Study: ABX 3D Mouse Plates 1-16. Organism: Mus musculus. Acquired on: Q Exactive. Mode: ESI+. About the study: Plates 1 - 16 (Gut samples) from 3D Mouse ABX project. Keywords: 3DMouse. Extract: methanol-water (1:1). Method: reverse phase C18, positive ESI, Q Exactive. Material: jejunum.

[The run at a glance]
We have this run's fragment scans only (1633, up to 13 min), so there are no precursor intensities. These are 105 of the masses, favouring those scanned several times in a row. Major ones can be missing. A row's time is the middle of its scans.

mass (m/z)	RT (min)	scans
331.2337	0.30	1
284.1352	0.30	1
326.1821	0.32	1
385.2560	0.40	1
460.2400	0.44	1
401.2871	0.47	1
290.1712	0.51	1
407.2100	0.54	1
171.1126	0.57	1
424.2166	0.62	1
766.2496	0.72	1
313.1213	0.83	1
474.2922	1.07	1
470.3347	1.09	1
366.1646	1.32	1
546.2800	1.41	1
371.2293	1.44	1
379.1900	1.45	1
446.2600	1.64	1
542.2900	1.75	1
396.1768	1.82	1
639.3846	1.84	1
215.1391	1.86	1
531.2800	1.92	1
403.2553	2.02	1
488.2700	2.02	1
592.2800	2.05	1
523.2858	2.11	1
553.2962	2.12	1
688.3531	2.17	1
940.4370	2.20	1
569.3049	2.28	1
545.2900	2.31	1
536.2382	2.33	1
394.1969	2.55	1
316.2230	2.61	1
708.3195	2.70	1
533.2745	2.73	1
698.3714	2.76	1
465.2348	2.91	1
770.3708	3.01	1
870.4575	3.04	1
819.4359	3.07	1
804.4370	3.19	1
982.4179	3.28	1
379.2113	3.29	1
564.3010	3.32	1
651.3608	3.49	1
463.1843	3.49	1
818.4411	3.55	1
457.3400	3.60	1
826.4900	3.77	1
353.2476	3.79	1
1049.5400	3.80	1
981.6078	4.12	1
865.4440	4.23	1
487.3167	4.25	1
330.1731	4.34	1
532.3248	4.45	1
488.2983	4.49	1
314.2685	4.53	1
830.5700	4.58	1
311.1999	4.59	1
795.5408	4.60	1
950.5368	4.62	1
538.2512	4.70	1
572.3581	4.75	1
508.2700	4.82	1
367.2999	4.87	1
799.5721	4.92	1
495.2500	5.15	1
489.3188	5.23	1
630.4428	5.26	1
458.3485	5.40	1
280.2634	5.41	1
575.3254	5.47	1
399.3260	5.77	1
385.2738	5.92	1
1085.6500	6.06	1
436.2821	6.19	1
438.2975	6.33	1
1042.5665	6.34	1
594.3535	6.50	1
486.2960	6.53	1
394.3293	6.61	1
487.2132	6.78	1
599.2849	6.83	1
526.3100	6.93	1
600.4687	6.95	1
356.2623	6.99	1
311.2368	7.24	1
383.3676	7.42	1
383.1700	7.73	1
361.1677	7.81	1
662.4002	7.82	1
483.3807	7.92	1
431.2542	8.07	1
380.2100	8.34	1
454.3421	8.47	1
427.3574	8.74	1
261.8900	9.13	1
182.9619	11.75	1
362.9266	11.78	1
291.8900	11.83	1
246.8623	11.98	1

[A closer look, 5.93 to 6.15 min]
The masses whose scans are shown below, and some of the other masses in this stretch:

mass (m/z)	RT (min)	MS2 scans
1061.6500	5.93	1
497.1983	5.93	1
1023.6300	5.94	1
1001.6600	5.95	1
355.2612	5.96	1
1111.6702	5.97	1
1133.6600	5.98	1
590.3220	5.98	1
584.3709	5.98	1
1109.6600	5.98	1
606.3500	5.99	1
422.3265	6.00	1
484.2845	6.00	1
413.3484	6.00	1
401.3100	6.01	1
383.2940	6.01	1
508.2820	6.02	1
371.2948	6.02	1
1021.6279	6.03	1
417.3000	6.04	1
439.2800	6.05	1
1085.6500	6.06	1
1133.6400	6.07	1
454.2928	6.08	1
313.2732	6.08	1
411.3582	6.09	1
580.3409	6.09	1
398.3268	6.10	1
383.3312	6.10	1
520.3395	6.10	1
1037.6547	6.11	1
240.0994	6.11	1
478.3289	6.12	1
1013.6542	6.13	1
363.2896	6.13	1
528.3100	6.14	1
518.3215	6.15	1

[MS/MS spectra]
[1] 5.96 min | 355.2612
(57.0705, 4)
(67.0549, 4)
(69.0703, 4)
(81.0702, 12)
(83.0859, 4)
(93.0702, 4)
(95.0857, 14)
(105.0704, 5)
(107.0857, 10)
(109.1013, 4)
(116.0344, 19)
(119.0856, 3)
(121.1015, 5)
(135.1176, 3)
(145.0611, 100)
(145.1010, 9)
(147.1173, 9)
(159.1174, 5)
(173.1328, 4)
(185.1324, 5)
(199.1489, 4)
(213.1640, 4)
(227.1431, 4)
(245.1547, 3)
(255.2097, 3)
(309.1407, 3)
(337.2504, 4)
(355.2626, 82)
Ion formula probably C24H35O2+. A better scan would help confirm this. Some main peaks are unassigned, so the spectrum may be mixed.

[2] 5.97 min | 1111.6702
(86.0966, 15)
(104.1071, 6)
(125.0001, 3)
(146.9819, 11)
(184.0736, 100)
By mass alone: 104.1071 C5H14NO+, 86.0966 C5H12N+. Formula: undetermined. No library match.

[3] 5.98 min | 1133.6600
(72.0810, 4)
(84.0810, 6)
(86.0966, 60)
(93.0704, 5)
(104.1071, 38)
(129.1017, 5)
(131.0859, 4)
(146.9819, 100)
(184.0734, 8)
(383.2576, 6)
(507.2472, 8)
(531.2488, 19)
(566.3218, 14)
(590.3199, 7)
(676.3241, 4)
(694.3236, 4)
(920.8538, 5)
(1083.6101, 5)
By mass alone: 104.1071 C5H14NO+, 93.0704 C7H9+, 86.0966 C5H12N+, 84.0810 C5H10N+. Formula: undetermined. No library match.

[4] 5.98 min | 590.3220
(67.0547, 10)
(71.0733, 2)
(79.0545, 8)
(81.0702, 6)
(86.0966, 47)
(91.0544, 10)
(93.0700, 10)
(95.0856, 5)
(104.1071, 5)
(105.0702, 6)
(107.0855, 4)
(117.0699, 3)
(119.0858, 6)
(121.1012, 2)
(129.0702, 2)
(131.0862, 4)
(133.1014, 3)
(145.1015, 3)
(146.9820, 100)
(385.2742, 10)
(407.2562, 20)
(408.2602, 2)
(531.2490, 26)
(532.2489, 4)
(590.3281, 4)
A weak lead: LPC 22:6, C30H50NO7P, [M+Na]+.
Peak assignments: 67.0547 C5H7+; 79.0545 C6H7+; 81.0702 C6H9+; 86.0966 C5H12N+; 91.0544 C7H7+; 93.0700 C7H9+; 95.0856 C7H11+; 104.1071 C5H14NO+; 105.0702 C8H9+; 107.0855 C8H11+; 119.0858 C9H11+; 131.0862 C10H11+; 146.9820 C2H5NaO4P+; 385.2742 C25H37O3+; 531.2490 C27H41NaO7P+; 590.3281 precursor

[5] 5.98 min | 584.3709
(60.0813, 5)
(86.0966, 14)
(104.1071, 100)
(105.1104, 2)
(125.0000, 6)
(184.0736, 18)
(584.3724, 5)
Ion formula probably C31H55NO7P+.
Peak assignments: 60.0813 C3H10N+; 86.0966 C5H12N+; 104.1071 C5H14NO+; 125.0000 C2H6O4P+; 184.0736 C5H15NO4P+; 584.3724 precursor

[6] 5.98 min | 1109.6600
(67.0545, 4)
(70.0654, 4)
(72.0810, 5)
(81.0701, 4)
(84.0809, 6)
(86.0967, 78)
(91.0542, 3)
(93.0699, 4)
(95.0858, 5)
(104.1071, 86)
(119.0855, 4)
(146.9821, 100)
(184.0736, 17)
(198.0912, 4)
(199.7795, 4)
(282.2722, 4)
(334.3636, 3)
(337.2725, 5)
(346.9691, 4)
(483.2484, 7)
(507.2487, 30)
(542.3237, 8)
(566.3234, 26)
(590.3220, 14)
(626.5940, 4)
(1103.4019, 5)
Ion formula probably C56H100N2NaO14P2+.
Peak assignments: 67.0545 C5H7+; 72.0810 C4H10N+; 84.0809 C5H10N+; 86.0967 C5H12N+; 93.0699 C7H9+; 95.0858 C7H11+; 104.1071 C5H14NO+; 119.0855 C9H11+; 146.9821 C2H5NaO4P+; 337.2725 C19H38NaO3+

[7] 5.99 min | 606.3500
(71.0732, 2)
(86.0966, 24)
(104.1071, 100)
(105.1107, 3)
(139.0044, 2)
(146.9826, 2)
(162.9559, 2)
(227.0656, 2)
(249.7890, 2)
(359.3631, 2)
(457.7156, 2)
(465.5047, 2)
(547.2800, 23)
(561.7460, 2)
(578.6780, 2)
A weak lead: LPC 23:5, C31H54NO7P, [M+Na]+.
Peak assignments: 86.0966 C5H12N+; 104.1071 C5H14NO+; 547.2800 C28H45NaO7P+

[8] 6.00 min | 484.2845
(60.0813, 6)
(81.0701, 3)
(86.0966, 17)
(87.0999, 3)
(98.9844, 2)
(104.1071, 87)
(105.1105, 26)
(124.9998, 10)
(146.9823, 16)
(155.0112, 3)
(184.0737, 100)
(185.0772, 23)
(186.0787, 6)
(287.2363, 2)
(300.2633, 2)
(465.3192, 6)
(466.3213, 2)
By mass alone: 104.1071 C5H14NO+, 86.0966 C5H12N+, 60.0813 C3H10N+. Formula: undetermined. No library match.

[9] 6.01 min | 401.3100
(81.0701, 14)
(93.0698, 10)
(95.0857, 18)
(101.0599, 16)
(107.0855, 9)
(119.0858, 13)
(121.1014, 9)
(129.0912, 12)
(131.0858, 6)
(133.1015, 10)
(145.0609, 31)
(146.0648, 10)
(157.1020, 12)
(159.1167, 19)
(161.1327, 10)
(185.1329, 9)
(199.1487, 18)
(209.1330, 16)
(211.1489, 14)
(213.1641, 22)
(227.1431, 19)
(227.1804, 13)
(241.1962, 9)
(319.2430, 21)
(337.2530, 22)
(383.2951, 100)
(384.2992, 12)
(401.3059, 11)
By mass alone: 161.1327 C12H17+, 159.1167 C12H15+, 157.1020 C12H13+, 145.0609 C5H9N2O3+, 133.1015 C10H13+, 131.0858 C10H11+, 121.1014 C9H13+, 119.0858 C9H11+, 107.0855 C8H11+, 101.0599 C5H9O2+, 95.0857 C7H11+, 93.0698 C7H9+, 81.0701 C6H9+. Formula: undetermined. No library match.

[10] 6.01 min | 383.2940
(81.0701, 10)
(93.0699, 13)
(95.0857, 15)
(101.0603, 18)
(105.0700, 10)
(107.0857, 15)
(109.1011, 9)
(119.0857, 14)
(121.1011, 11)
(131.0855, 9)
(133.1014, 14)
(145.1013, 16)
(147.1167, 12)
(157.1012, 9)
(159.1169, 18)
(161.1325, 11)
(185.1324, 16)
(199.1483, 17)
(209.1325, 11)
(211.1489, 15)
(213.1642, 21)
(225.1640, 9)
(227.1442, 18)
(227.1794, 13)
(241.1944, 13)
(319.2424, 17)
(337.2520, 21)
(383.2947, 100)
Ion C26H39O2+, likely [M+H-2H2O]+ of C26H42O4; structure open. Class: Steroids and steroid derivatives.
Peak assignments: 81.0701 C6H9+; 93.0699 C7H9+; 95.0857 C7H11+; 101.0603 C5H9O2+; 105.0700 C8H9+; 107.0857 C8H11+; 109.1011 C8H13+; 119.0857 C9H11+; 121.1011 C9H13+; 131.0855 C10H11+; 133.1014 C10H13+; 145.1013 C11H13+; 147.1167 C11H15+; 157.1012 C12H13+; 159.1169 C12H15+; 161.1325 C12H17+; 185.1324 C14H17+; 199.1483 C15H19+; 209.1325 C16H17+; 211.1489 C16H19+; 213.1642 C16H21+; 225.1640 C17H21+; 227.1442 C16H19O+; 227.1794 C17H23+; 241.1944 C18H25+; 319.2424 C24H31+; 337.2520 C24H33O+; 383.2947 precursor
Structure candidates for C26H42O4 [M+H-2H2O]+, most likely first: CCOC(=O)CCC(C)C1CCC2C3C(O)CC4=CC(O)CCC4(C)C3CCC12C (in silico): 0.15; none of these: 0.85

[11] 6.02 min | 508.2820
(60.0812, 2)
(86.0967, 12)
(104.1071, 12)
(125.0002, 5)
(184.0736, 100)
Ion formula probably C27H43NO6P+. Another ion of the same compound would help confirm this.
Peak assignments: 86.0967 C5H12N+; 104.1071 C5H14NO+; 125.0002 C2H6O4P+; 184.0736 C5H15NO4P+

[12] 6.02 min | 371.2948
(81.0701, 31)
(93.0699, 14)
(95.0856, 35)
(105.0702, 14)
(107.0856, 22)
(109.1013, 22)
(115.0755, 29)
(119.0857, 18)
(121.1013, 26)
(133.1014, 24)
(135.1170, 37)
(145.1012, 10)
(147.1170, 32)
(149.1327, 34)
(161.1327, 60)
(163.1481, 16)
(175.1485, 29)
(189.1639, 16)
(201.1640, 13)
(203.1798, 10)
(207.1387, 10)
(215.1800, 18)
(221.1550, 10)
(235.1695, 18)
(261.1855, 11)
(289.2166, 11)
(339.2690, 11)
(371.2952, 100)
Likely Methyl Deoxycholate, COC(=O)CCC(C)C1CCC2C3CCC4CC(O)CCC4(C)C3CC(O)C12C or a close isomer (C25H42O4, [M+H-2H2O]+).
Peak assignments: 81.0701 C6H9+; 93.0699 C7H9+; 95.0856 C7H11+; 105.0702 C8H9+; 107.0856 C8H11+; 109.1013 C8H13+; 115.0755 C6H11O2+; 119.0857 C9H11+; 121.1013 C9H13+; 133.1014 C10H13+; 135.1170 C10H15+; 145.1012 C11H13+; 147.1170 C11H15+; 149.1327 C11H17+; 161.1327 C12H17+; 163.1481 C12H19+; 175.1485 C13H19+; 189.1639 C14H21+; 201.1640 C15H21+; 203.1798 C15H23+; 207.1387 C13H19O2+; 215.1800 C16H23+; 235.1695 C15H23O2+; 261.1855 C17H25O2+; 289.2166 C19H29O2+; 339.2690 C24H35O+; 371.2952 precursor
Structure candidates, most likely first: Methyl Deoxycholate, COC(=O)CCC(C)C1CCC2C3CCC4CC(O)CCC4(C)C3CC(O)C12C as [M+H-2H2O]+: 0.48; COC(=O)CCC(C)C1CCC2C3C(O)CC4CC(O)CCC4(C)C3CCC12C as [M+H-2H2O]+: 0.06; COC(=O)CCC(C)C1CCC2C3CCC4C=CCCC4(C)C3CC(O)C12C as [M+H-H2O]+: 0.05; COC(=O)CCC(C)C1CCC2C3CCC4CC(O)CCC4(C)C3C(O)CC12C as [M+H-2H2O]+: 0.05; CC(CCC(=O)O)C1(C)CCC2C3C(O)CC4CC(O)CCC4(C)C3CCC21C as [M+H-2H2O]+: 0.03; none of these: 0.33

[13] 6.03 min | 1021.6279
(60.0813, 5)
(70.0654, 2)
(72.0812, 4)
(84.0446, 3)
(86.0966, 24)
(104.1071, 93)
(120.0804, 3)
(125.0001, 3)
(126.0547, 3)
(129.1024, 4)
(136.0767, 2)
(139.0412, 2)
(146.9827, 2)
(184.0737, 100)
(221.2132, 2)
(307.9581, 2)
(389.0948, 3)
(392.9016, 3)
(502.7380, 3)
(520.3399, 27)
By mass alone: 104.1071 C5H14NO+, 86.0966 C5H12N+. Formula: undetermined. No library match.

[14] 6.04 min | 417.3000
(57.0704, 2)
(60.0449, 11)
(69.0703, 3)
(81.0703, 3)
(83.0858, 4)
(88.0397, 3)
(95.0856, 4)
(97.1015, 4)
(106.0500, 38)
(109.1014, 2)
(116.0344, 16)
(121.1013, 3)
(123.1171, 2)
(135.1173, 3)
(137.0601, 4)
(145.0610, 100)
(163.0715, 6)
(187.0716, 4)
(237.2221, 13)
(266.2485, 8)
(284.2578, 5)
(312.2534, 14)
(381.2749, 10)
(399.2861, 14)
By mass alone: 145.0610 C5H9N2O3+, 116.0344 C4H6NO3+, 106.0500 C3H8NO3+, 60.0449 C2H6NO+. Formula: undetermined. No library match.

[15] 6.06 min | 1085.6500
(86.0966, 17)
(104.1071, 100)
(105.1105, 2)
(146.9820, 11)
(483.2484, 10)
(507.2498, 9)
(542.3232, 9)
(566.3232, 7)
Ion formula probably C54H100N2NaO14P2+.
Peak assignments: 86.0966 C5H12N+; 104.1071 C5H14NO+; 146.9820 C2H5NaO4P+

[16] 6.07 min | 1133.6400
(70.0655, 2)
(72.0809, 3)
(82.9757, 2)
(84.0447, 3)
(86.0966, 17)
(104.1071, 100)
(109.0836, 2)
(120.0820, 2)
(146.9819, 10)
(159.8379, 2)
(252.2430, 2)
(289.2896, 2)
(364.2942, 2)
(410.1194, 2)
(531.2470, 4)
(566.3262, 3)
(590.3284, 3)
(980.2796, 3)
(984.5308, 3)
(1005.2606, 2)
By mass alone: 104.1071 C5H14NO+, 86.0966 C5H12N+. Formula: undetermined. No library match.

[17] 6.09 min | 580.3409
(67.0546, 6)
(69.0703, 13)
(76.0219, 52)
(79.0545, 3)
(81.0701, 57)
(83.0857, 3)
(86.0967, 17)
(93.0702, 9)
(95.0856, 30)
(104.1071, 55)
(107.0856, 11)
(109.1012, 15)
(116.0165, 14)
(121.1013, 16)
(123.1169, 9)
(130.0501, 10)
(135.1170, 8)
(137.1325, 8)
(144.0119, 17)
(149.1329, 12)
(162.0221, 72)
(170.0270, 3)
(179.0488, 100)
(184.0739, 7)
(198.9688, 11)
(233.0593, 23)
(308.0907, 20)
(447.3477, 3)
Tentatively CC(C)=CCCC(C)=CCCC(C)=CCCC(C)=CCSCC(NC(=O)CCC(N)C(=O)O)C(=O)NCC(=O)O or a related isomer (C30H49N3O6S, [M+H]+).
Peak assignments: 67.0546 C5H7+; 69.0703 C5H9+; 76.0219 C2H6NS+; 81.0701 C6H9+; 86.0967 C5H12N+; 93.0702 C7H9+; 95.0856 C7H11+; 104.1071 C5H14NO+; 107.0856 C8H11+; 109.1012 C8H13+; 116.0165 C4H6NOS+; 121.1013 C9H13+; 123.1169 C9H15+; 130.0501 C5H8NO3+; 135.1170 C10H15+; 137.1325 C10H17+; 144.0119 C5H6NO2S+; 149.1329 C11H17+; 162.0221 C5H8NO3S+; 308.0907 C10H18N3O6S+

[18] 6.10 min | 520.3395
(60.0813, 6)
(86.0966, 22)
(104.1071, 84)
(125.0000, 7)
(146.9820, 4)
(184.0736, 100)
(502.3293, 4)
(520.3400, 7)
Ion C26H51NO7P+, likely [M+H]+ of C26H50NO7P; structure open.
Peak assignments: 60.0813 C3H10N+; 86.0966 C5H12N+; 104.1071 C5H14NO+; 125.0000 C2H6O4P+; 184.0736 C5H15NO4P+; 520.3400 precursor

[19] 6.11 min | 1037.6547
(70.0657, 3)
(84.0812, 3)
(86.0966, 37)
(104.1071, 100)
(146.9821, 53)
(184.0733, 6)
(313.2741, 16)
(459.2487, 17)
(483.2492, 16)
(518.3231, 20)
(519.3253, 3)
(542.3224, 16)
A weak lead: LPC 17:1 or its isomer PC O-17:1, C25H50NO7P, [2M+Na]+. Another ion of the same compound would help confirm this.
Peak assignments: 86.0966 C5H12N+; 104.1071 C5H14NO+; 146.9821 C2H5NaO4P+

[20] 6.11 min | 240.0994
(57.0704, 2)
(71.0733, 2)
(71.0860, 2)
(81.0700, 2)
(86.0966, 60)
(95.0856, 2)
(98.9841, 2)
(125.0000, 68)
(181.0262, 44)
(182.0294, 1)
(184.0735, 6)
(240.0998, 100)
Tentatively C[N+](C)(C)CCOP(=O)(O)OCCC=O or a related isomer (C8H19NO5P, [M]+).
Peak assignments: 86.0966 C5H12N+; 125.0000 C2H6O4P+; 181.0262 C5H10O5P+; 184.0735 C5H15NO4P+; 240.0998 precursor

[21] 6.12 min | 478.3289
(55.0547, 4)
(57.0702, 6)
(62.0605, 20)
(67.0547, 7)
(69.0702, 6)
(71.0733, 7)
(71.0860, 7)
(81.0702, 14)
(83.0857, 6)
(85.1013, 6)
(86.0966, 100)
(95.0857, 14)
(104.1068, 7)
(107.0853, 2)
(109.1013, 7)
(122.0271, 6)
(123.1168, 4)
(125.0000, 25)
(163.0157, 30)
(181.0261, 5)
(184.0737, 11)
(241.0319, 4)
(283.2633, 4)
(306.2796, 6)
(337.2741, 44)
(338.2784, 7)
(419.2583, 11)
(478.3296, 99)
Likely the lipid LPC 16:0 (C24H50NO7P, [M+H-H2O]+).
Peak assignments: 57.0702 C4H9+; 62.0605 C2H8NO+; 67.0547 C5H7+; 69.0702 C5H9+; 71.0860 C5H11+; 81.0702 C6H9+; 83.0857 C6H11+; 85.1013 C6H13+; 86.0966 C5H12N+; 95.0857 C7H11+; 104.1068 C5H14NO+; 109.1013 C8H13+; 125.0000 C2H6O4P+; 163.0157 C5H8O4P+; 181.0261 C5H10O5P+; 184.0737 C5H15NO4P+; 306.2796 C20H36NO+; 337.2741 C21H37O3+; 478.3296 precursor

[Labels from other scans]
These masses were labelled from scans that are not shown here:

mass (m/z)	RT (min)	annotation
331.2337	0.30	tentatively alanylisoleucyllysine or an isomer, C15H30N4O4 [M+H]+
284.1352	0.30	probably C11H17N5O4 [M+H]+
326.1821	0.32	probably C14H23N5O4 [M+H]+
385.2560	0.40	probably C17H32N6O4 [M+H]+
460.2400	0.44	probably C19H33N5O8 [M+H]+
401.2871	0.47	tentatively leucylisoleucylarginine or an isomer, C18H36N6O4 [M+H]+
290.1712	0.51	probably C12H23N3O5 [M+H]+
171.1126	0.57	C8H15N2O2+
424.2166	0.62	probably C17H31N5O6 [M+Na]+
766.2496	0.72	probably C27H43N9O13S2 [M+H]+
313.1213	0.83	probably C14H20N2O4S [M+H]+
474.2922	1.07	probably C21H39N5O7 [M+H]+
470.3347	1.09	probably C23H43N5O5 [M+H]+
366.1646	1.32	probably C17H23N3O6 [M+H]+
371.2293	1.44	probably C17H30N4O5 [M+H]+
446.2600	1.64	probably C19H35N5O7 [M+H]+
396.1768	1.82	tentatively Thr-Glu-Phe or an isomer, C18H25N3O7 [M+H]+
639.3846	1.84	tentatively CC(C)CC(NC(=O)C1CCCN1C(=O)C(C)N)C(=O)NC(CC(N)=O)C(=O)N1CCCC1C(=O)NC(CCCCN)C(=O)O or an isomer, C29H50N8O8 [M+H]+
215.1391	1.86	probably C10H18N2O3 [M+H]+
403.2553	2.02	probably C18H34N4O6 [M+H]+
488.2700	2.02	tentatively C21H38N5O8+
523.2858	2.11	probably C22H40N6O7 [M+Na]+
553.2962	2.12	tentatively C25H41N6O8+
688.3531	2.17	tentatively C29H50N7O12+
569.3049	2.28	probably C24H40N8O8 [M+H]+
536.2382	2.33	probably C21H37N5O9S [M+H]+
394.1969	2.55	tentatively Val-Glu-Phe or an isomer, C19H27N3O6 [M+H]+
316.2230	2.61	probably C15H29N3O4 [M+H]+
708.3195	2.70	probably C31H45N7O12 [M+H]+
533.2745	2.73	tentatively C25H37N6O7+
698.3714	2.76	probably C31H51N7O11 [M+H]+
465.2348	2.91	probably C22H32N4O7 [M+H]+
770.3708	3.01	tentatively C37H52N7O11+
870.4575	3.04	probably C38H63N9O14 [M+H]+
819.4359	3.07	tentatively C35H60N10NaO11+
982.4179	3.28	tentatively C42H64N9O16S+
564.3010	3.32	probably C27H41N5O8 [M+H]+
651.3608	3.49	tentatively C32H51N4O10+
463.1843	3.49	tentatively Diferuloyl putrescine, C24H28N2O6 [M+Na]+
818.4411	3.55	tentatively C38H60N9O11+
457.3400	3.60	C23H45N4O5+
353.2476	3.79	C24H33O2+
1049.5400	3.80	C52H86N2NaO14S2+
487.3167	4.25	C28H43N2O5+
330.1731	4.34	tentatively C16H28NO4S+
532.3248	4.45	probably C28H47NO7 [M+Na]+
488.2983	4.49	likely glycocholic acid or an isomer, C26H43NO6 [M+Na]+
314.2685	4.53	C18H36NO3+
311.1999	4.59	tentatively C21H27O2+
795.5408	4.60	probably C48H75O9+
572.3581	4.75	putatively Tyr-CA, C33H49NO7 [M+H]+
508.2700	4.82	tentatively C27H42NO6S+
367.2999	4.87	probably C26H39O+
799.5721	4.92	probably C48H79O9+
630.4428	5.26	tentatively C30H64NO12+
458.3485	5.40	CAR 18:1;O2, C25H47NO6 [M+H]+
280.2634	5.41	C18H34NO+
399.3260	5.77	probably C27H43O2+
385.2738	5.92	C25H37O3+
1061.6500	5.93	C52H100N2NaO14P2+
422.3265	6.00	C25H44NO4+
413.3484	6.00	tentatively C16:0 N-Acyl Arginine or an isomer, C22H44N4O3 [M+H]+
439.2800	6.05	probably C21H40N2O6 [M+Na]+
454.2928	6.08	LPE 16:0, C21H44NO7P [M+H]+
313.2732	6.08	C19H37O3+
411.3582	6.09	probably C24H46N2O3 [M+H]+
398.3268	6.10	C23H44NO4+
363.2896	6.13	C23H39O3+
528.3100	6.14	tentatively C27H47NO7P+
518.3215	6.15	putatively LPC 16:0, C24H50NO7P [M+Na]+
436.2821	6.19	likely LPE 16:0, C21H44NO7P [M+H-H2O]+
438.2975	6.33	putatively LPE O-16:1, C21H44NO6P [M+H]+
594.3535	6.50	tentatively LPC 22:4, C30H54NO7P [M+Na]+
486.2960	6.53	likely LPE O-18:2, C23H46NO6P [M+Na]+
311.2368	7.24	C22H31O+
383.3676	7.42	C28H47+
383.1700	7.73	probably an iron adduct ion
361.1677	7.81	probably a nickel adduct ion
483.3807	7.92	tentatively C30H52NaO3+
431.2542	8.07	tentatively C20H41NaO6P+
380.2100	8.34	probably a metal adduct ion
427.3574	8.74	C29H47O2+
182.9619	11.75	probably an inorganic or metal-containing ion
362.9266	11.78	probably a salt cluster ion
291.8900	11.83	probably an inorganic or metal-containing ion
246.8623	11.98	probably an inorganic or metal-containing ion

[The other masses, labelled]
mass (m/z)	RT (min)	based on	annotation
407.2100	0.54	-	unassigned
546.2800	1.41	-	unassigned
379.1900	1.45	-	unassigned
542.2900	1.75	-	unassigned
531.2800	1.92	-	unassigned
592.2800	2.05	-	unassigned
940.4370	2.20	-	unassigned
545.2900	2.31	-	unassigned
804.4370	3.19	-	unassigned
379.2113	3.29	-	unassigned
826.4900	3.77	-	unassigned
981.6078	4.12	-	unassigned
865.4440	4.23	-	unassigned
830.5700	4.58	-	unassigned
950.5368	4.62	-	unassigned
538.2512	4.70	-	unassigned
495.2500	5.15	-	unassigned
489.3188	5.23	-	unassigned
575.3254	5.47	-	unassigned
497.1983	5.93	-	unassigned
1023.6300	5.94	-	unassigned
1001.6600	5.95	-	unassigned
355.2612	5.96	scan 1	tentatively C24H35O2+ (the spectrum may be mixed)
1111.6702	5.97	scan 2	unassigned
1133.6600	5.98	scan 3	unassigned
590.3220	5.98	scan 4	tentatively LPC 22:6, C30H50NO7P [M+Na]+
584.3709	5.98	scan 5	tentatively C31H55NO7P+
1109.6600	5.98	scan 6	tentatively C56H100N2NaO14P2+
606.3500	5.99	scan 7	tentatively LPC 23:5, C31H54NO7P [M+Na]+
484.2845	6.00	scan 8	unassigned
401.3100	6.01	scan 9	unassigned
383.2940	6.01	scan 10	probably C26H42O4 [M+H-2H2O]+
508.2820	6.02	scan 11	tentatively C27H43NO6P+
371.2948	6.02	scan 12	likely Methyl Deoxycholate or an isomer, C25H42O4 [M+H-2H2O]+
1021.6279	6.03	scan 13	unassigned
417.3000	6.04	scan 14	unassigned
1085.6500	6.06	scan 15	tentatively C54H100N2NaO14P2+
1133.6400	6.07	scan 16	unassigned
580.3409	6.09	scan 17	tentatively CC(C)=CCCC(C)=CCCC(C)=CCCC(C)=CCSCC(NC(=O)CCC(N)C(=O)O)C(=O)NCC(=O)O or an isomer, C30H49N3O6S [M+H]+
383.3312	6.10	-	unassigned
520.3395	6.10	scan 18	probably C26H50NO7P [M+H]+
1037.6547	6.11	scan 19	tentatively LPC 17:1 or its isomer PC O-17:1, C25H50NO7P [2M+Na]+
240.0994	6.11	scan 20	tentatively C[N+](C)(C)CCOP(=O)(O)OCCC=O or an isomer, C8H19NO5P [M]+
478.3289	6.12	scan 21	likely LPC 16:0, C24H50NO7P [M+H-H2O]+
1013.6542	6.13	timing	probably [2M+Na]+ of the molecule that gives 518.3215 (putatively LPC 16:0)
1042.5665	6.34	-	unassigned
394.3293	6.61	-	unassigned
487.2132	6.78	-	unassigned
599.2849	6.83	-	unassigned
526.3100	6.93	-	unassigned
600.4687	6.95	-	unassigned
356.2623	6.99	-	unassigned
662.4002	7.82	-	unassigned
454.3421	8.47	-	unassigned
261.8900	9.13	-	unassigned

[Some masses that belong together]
- At 6.15 min, 2 masses probably come from one molecule, putatively LPC 16:0 (C24H50NO7P): 518.3215 [M+Na]+ and 1013.6542 [2M+Na]+.